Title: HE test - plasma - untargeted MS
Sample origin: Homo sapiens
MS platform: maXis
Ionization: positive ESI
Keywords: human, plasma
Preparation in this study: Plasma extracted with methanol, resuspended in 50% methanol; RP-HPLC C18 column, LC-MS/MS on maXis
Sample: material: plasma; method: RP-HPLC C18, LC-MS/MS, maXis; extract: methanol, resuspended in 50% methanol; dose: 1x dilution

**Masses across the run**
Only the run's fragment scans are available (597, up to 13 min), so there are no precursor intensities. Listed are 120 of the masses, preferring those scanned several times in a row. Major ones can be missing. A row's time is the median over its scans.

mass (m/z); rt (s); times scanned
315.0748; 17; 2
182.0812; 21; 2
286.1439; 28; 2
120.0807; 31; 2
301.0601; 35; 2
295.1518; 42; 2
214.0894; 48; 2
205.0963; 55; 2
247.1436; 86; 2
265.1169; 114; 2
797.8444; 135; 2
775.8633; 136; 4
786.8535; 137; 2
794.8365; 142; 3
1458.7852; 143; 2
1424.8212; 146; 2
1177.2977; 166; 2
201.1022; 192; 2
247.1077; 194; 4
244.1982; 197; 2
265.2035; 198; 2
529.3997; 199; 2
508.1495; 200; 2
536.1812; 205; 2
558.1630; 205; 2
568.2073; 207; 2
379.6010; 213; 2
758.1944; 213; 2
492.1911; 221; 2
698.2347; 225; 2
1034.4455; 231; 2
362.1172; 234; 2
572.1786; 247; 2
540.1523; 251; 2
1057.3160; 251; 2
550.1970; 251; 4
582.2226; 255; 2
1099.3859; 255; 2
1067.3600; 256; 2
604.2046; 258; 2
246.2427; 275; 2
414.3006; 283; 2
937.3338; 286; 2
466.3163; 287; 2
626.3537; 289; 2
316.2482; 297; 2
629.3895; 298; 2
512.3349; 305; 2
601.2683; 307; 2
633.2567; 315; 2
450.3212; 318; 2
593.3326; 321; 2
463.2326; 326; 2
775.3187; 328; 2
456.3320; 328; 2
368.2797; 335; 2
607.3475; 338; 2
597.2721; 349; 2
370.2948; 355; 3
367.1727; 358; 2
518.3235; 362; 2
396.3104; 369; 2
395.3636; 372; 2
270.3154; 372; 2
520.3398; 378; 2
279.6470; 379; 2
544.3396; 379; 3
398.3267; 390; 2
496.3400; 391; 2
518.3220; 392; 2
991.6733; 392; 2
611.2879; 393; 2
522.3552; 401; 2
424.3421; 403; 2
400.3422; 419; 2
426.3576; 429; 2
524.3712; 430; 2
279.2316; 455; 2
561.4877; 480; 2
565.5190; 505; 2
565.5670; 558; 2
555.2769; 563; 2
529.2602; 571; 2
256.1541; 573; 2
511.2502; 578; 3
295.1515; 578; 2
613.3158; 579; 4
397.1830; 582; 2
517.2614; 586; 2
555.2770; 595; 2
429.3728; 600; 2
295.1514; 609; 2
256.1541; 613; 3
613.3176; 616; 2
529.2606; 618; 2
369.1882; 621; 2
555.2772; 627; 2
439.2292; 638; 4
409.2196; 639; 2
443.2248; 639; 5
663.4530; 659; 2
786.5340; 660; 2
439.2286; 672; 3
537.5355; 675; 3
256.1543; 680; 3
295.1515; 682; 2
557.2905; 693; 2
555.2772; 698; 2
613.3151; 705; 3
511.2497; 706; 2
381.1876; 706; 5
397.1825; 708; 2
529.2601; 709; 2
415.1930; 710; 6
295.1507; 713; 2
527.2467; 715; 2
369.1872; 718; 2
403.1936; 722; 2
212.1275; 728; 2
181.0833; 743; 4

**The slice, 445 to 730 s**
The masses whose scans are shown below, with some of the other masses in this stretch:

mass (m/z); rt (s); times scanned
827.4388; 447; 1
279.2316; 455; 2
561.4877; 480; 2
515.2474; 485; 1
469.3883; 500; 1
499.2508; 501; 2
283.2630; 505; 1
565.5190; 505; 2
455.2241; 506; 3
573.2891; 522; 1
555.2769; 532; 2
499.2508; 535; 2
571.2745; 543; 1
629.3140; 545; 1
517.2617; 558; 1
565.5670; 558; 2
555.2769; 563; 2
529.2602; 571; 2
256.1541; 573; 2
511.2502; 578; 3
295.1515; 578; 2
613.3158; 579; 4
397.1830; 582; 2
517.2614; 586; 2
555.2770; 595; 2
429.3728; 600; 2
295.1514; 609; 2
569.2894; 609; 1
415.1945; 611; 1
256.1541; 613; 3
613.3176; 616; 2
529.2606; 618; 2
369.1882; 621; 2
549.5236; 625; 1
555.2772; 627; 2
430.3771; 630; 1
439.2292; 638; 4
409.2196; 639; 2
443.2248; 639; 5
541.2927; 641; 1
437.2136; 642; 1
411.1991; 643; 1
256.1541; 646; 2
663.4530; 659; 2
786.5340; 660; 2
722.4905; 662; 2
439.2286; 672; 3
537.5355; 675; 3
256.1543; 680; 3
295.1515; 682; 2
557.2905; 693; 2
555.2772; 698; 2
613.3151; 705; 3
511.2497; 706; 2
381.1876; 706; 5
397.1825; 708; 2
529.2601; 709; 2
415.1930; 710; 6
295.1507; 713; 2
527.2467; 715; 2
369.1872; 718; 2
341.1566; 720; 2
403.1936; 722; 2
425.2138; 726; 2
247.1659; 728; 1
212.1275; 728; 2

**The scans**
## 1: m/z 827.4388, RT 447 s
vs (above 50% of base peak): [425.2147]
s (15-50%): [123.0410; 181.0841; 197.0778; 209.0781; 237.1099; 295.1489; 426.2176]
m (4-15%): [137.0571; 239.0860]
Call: Best ion formula, uncertain: C40H68NaO16+.
Peaks:
  m/z 425.2147 C20H34NaO8+
  m/z 295.1489 C23H19+
  m/z 239.0860 C19H11+

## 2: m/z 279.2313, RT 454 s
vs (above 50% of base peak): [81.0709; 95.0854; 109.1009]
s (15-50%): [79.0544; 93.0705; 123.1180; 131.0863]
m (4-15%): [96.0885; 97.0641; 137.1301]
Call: Probably FA 18:3, C18H30O2, as [M+H]+.
Peaks:
  m/z 131.0863 C10H11+
  m/z 109.1009 C8H13+
  m/z 97.0641 C6H9O+
  m/z 95.0854 C7H11+
  m/z 93.0705 C7H9+
  m/z 79.0544 C6H7+

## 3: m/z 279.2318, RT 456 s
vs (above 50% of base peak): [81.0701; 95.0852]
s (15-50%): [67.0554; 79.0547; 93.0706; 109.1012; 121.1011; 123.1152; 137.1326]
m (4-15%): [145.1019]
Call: Probably FA 18:3, C18H30O2, as [M+H]+.
Peaks:
  m/z 145.1019 C11H13+
  m/z 137.1326 C10H17+
  m/z 121.1011 C9H13+
  m/z 109.1012 C8H13+
  m/z 95.0852 C7H11+
  m/z 93.0706 C7H9+
  m/z 81.0701 C6H9+
  m/z 79.0547 C6H7+

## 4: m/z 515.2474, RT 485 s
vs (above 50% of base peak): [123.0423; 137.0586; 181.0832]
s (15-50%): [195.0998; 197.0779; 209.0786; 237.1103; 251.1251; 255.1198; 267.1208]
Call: Best ion formula, uncertain: C21H35N6O9+. The call may need more than this one scan.
Peaks:
  m/z 267.1208 C10H15N6O3+
  m/z 251.1251 C10H15N6O2+

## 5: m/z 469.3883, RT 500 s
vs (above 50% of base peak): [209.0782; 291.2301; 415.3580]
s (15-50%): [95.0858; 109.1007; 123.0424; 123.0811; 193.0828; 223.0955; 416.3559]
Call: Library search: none. Formula: undetermined. Low-mass fragments fit 95.0858 C7H11+.

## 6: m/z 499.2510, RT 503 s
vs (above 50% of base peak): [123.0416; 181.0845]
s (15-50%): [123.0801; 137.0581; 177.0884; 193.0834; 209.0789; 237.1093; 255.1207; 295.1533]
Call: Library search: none. Formula: undetermined.

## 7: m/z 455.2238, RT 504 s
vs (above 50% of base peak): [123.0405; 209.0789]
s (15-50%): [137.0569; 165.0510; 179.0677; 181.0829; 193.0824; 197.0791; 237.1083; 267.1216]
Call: C21H36NaO9+; most likely C21H36O9 as [M+Na]+. No structure assigned. A better scan would help confirm this.

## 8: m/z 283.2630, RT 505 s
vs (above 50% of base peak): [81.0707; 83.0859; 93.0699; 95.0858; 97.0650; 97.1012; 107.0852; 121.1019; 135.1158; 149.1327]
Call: C18H35O2+; most likely C18H34O2 as [M+H]+. No structure assigned. Class: Fatty Acyls.
Peaks:
  m/z 149.1327 C11H17+
  m/z 121.1019 C9H13+
  m/z 107.0852 C8H11+
  m/z 97.1012 C7H13+
  m/z 97.0650 C6H9O+
  m/z 95.0858 C7H11+
  m/z 93.0699 C7H9+
  m/z 83.0859 C6H11+
  m/z 81.0707 C6H9+

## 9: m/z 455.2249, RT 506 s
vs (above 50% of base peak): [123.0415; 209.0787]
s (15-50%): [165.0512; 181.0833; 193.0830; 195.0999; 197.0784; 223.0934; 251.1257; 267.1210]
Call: C21H36NaO9+; most likely C21H36O9 as [M+Na]+. No structure assigned.
Peaks:
  m/z 267.1210 C12H20NaO5+
  m/z 251.1257 C12H20NaO4+
  m/z 223.0934 C10H16NaO4+

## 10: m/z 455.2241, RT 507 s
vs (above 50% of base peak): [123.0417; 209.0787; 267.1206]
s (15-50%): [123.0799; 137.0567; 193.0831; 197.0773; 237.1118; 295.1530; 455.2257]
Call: C21H36NaO9+; most likely C21H36O9 as [M+Na]+. No structure assigned.
Peaks:
  m/z 455.2257 precursor
  m/z 267.1206 C12H20NaO5+

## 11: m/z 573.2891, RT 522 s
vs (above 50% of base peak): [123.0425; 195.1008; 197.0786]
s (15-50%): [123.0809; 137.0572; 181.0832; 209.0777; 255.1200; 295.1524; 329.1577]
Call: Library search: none. Formula: undetermined.

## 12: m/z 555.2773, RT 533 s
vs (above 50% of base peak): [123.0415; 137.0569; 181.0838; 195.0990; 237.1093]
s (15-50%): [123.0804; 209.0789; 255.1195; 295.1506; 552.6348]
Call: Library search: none. Formula: undetermined.

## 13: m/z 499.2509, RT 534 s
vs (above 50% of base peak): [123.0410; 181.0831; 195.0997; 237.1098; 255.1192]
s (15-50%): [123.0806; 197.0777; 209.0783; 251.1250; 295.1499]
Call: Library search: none. Formula: undetermined.

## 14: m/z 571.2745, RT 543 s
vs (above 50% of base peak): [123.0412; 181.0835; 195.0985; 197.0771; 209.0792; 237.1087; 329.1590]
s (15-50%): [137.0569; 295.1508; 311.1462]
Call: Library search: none. Formula: undetermined.

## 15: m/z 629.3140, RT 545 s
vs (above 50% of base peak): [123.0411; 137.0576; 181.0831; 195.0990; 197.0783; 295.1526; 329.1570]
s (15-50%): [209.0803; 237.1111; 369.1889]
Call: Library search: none. Formula: undetermined.

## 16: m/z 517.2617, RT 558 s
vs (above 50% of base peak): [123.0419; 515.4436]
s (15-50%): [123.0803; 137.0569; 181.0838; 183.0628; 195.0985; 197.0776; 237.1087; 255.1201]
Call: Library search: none. Formula: undetermined.

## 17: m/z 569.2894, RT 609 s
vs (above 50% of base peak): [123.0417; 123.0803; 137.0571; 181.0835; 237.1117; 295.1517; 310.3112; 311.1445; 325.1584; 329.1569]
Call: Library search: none. Formula: undetermined.

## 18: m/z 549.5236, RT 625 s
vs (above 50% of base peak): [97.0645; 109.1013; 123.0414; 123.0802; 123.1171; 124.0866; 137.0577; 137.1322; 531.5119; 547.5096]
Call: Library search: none. Formula: undetermined. Low-mass fragments fit 137.1322 C10H17+, 124.0866 C6H10N3+, 123.1171 C9H15+, 109.1013 C8H13+, 97.0645 C6H9O+.

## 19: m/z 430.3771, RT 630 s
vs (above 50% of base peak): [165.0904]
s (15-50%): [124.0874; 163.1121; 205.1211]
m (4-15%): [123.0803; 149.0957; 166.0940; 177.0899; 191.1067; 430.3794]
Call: Best ion formula, uncertain: C29H49O2+. What was isolated is the M+1 isotope of that ion.

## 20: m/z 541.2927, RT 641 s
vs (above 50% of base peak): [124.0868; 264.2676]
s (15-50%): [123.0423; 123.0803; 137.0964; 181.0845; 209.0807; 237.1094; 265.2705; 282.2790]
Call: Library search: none. Formula: undetermined. Low-mass fragments fit 137.0964 C9H13O+, 124.0868 C6H10N3+.

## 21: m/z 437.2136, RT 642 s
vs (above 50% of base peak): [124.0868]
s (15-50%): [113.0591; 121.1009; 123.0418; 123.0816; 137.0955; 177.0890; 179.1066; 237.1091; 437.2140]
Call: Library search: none. Formula: undetermined. Low-mass fragments fit 124.0868 C6H10N3+, 121.1009 C9H13+.

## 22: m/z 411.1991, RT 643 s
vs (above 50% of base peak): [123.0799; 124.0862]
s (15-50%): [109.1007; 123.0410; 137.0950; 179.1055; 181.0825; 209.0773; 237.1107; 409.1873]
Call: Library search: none. Formula: undetermined. Low-mass fragments fit 109.1007 C8H13+.

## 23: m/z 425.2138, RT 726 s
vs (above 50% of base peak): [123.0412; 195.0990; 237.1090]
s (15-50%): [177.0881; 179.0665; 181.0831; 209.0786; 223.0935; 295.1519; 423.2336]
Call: C20H34NaO8+; most likely C20H34O8 as [M+Na]+. No structure assigned.
Peaks:
  m/z 295.1519 C14H24NaO5+
  m/z 223.0935 C10H16NaO4+
  m/z 177.0881 C9H14NaO2+

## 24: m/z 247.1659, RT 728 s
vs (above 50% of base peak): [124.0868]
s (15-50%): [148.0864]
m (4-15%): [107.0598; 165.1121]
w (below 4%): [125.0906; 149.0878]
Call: Best ion formula, uncertain: C12H19N6+.
Peaks:
  m/z 148.0864 C8H10N3+
  m/z 124.0868 C6H10N3+
  m/z 107.0598 C6H7N2+

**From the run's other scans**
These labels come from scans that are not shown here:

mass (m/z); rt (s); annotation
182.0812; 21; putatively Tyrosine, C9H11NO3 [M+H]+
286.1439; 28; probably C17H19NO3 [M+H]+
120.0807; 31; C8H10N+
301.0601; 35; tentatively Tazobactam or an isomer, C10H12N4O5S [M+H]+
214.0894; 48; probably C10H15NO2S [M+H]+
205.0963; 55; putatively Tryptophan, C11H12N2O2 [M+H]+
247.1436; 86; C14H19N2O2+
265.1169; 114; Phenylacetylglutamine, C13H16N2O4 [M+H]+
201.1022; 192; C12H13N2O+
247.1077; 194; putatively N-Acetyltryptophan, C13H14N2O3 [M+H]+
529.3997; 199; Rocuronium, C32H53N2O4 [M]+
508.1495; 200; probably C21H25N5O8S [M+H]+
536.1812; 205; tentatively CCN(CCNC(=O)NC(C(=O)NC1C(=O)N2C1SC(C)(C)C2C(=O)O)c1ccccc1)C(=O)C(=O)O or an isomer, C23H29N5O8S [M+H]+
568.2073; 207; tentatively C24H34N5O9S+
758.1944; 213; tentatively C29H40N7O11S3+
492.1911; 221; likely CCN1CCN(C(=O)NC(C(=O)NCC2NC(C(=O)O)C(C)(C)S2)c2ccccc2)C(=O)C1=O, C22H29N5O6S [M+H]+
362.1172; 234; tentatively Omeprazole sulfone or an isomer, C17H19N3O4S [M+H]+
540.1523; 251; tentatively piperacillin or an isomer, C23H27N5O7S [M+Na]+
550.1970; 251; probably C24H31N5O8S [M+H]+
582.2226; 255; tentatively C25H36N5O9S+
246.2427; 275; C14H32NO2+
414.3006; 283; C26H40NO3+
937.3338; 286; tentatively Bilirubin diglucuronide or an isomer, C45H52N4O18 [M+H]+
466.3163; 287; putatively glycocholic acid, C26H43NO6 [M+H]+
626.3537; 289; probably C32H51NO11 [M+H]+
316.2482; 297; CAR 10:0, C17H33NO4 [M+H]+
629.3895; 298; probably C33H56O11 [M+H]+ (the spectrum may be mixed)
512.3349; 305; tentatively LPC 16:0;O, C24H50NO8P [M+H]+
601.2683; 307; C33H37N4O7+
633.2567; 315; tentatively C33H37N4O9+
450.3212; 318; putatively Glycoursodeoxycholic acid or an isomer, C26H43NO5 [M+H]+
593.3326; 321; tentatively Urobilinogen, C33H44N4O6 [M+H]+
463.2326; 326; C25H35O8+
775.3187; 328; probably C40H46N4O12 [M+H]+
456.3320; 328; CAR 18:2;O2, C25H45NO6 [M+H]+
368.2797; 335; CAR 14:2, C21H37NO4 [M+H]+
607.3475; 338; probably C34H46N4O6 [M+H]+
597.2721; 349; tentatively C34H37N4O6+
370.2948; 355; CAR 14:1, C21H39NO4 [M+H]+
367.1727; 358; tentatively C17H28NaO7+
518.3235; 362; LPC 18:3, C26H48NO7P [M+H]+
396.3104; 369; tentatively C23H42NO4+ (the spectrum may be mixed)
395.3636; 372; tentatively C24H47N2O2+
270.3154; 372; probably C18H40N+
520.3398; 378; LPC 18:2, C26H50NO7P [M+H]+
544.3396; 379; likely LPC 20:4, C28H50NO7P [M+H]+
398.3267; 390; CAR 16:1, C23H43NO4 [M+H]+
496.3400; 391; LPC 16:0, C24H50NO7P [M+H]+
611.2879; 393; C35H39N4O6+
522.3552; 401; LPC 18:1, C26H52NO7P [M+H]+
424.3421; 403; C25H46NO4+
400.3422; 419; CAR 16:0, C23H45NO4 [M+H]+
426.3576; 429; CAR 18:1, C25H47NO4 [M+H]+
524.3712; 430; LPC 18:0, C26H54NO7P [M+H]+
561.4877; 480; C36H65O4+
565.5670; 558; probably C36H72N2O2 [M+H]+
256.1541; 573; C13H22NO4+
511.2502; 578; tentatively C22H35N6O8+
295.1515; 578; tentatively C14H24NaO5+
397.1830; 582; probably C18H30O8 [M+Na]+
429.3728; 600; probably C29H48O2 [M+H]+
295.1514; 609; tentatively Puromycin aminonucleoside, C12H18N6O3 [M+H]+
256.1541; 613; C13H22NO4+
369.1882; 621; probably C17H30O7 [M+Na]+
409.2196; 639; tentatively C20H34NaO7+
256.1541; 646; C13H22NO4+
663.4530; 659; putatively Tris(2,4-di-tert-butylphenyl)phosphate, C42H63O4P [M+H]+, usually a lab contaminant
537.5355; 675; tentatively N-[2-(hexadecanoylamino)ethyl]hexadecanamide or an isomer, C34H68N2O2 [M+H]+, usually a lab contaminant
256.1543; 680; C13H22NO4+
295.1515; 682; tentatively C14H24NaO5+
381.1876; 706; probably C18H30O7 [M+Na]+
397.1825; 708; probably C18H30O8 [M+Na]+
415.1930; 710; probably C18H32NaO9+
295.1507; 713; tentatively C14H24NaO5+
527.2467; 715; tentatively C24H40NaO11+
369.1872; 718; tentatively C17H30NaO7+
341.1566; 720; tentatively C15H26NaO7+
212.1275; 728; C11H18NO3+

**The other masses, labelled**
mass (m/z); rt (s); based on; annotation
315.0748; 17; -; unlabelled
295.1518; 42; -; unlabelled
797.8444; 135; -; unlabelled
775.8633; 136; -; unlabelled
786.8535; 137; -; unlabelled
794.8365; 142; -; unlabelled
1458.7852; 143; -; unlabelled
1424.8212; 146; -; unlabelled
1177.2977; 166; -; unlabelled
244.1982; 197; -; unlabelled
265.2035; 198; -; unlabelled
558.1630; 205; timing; probably [M+Na]+ of the molecule that gives 536.1812 (C23H29N5O8S)
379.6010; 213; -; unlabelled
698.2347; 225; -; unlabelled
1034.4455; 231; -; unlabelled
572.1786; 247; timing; probably [M+Na]+ of the molecule that gives 550.1970 (C24H31N5O8S)
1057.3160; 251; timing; probably [2M+Na]+ of the molecule that gives 540.1523 (tentatively piperacillin or an isomer)
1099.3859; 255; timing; probably [2M+H]+ of the molecule that gives 550.1970 (C24H31N5O8S)
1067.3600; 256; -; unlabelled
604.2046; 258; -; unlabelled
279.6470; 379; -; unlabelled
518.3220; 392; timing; probably [M+Na]+ of the molecule that gives 496.3400 (LPC 16:0)
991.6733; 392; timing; probably [2M+H]+ of the molecule that gives 496.3400 (LPC 16:0)
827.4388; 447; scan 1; tentatively C40H68NaO16+
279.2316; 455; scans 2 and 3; likely FA 18:3, C18H30O2 [M+H]+
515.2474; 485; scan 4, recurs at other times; tentatively C21H35N6O9+ (perhaps background, or a peak's tail)
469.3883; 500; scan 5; unlabelled
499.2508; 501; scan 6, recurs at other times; unlabelled (perhaps background, or a peak's tail)
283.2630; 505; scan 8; probably C18H34O2 [M+H]+
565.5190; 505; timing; probably [2M+H]+ of the molecule that gives 283.2630 (C18H34O2)
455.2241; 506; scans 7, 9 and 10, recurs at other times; probably C21H36O9 [M+Na]+ (perhaps background, or a peak's tail)
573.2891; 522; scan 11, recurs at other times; unlabelled (perhaps background, or a peak's tail)
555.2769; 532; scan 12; unlabelled
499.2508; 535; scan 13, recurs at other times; unlabelled (perhaps background, or a peak's tail)
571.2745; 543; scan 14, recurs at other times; unlabelled (perhaps background, or a peak's tail)
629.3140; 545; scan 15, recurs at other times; unlabelled (perhaps background, or a peak's tail)
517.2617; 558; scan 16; unlabelled
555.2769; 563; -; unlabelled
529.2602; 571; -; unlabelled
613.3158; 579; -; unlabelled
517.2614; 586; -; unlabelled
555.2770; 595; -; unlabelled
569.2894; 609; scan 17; unlabelled
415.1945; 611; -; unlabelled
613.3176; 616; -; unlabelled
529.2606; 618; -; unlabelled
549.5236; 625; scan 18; unlabelled
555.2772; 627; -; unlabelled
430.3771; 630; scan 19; perhaps an isotope peak of C29H49O2+
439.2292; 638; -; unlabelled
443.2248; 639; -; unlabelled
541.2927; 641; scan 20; unlabelled
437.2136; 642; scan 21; unlabelled
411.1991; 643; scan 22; unlabelled
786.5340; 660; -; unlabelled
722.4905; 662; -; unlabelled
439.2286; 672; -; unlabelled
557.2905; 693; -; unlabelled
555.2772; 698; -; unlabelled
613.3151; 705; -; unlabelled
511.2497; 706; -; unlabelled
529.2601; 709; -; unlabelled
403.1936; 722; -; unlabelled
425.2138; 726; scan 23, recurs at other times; probably C20H34O8 [M+Na]+ (perhaps background, or a peak's tail)
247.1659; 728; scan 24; tentatively C12H19N6+
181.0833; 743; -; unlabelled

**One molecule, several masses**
- At 205 s, 2 masses probably come from one molecule, tentatively CCN(CCNC(=O)NC(C(=O)NC1C(=O)N2C1SC(C)(C)C2C(=O)O)c1ccccc1)C(=O)C(=O)O or an isomer (C23H29N5O8S): 536.1812 [M+H]+ and 558.1630 [M+Na]+.
- At 251 s, 2 masses probably come from one molecule, tentatively piperacillin or an isomer (C23H27N5O7S): 540.1523 [M+Na]+ and 1057.3160 [2M+Na]+.
- At 251 s, 3 masses probably come from one molecule, C24H31N5O8S: 550.1970 [M+H]+, 572.1786 [M+Na]+ and 1099.3859 [2M+H]+.
- At 391 s, 3 masses probably come from one molecule, LPC 16:0 (C24H50NO7P): 496.3400 [M+H]+, 518.3220 [M+Na]+ and 991.6733 [2M+H]+.
- At 505 s, 2 masses probably come from one molecule, C18H34O2: 283.2630 [M+H]+ and 565.5190 [2M+H]+.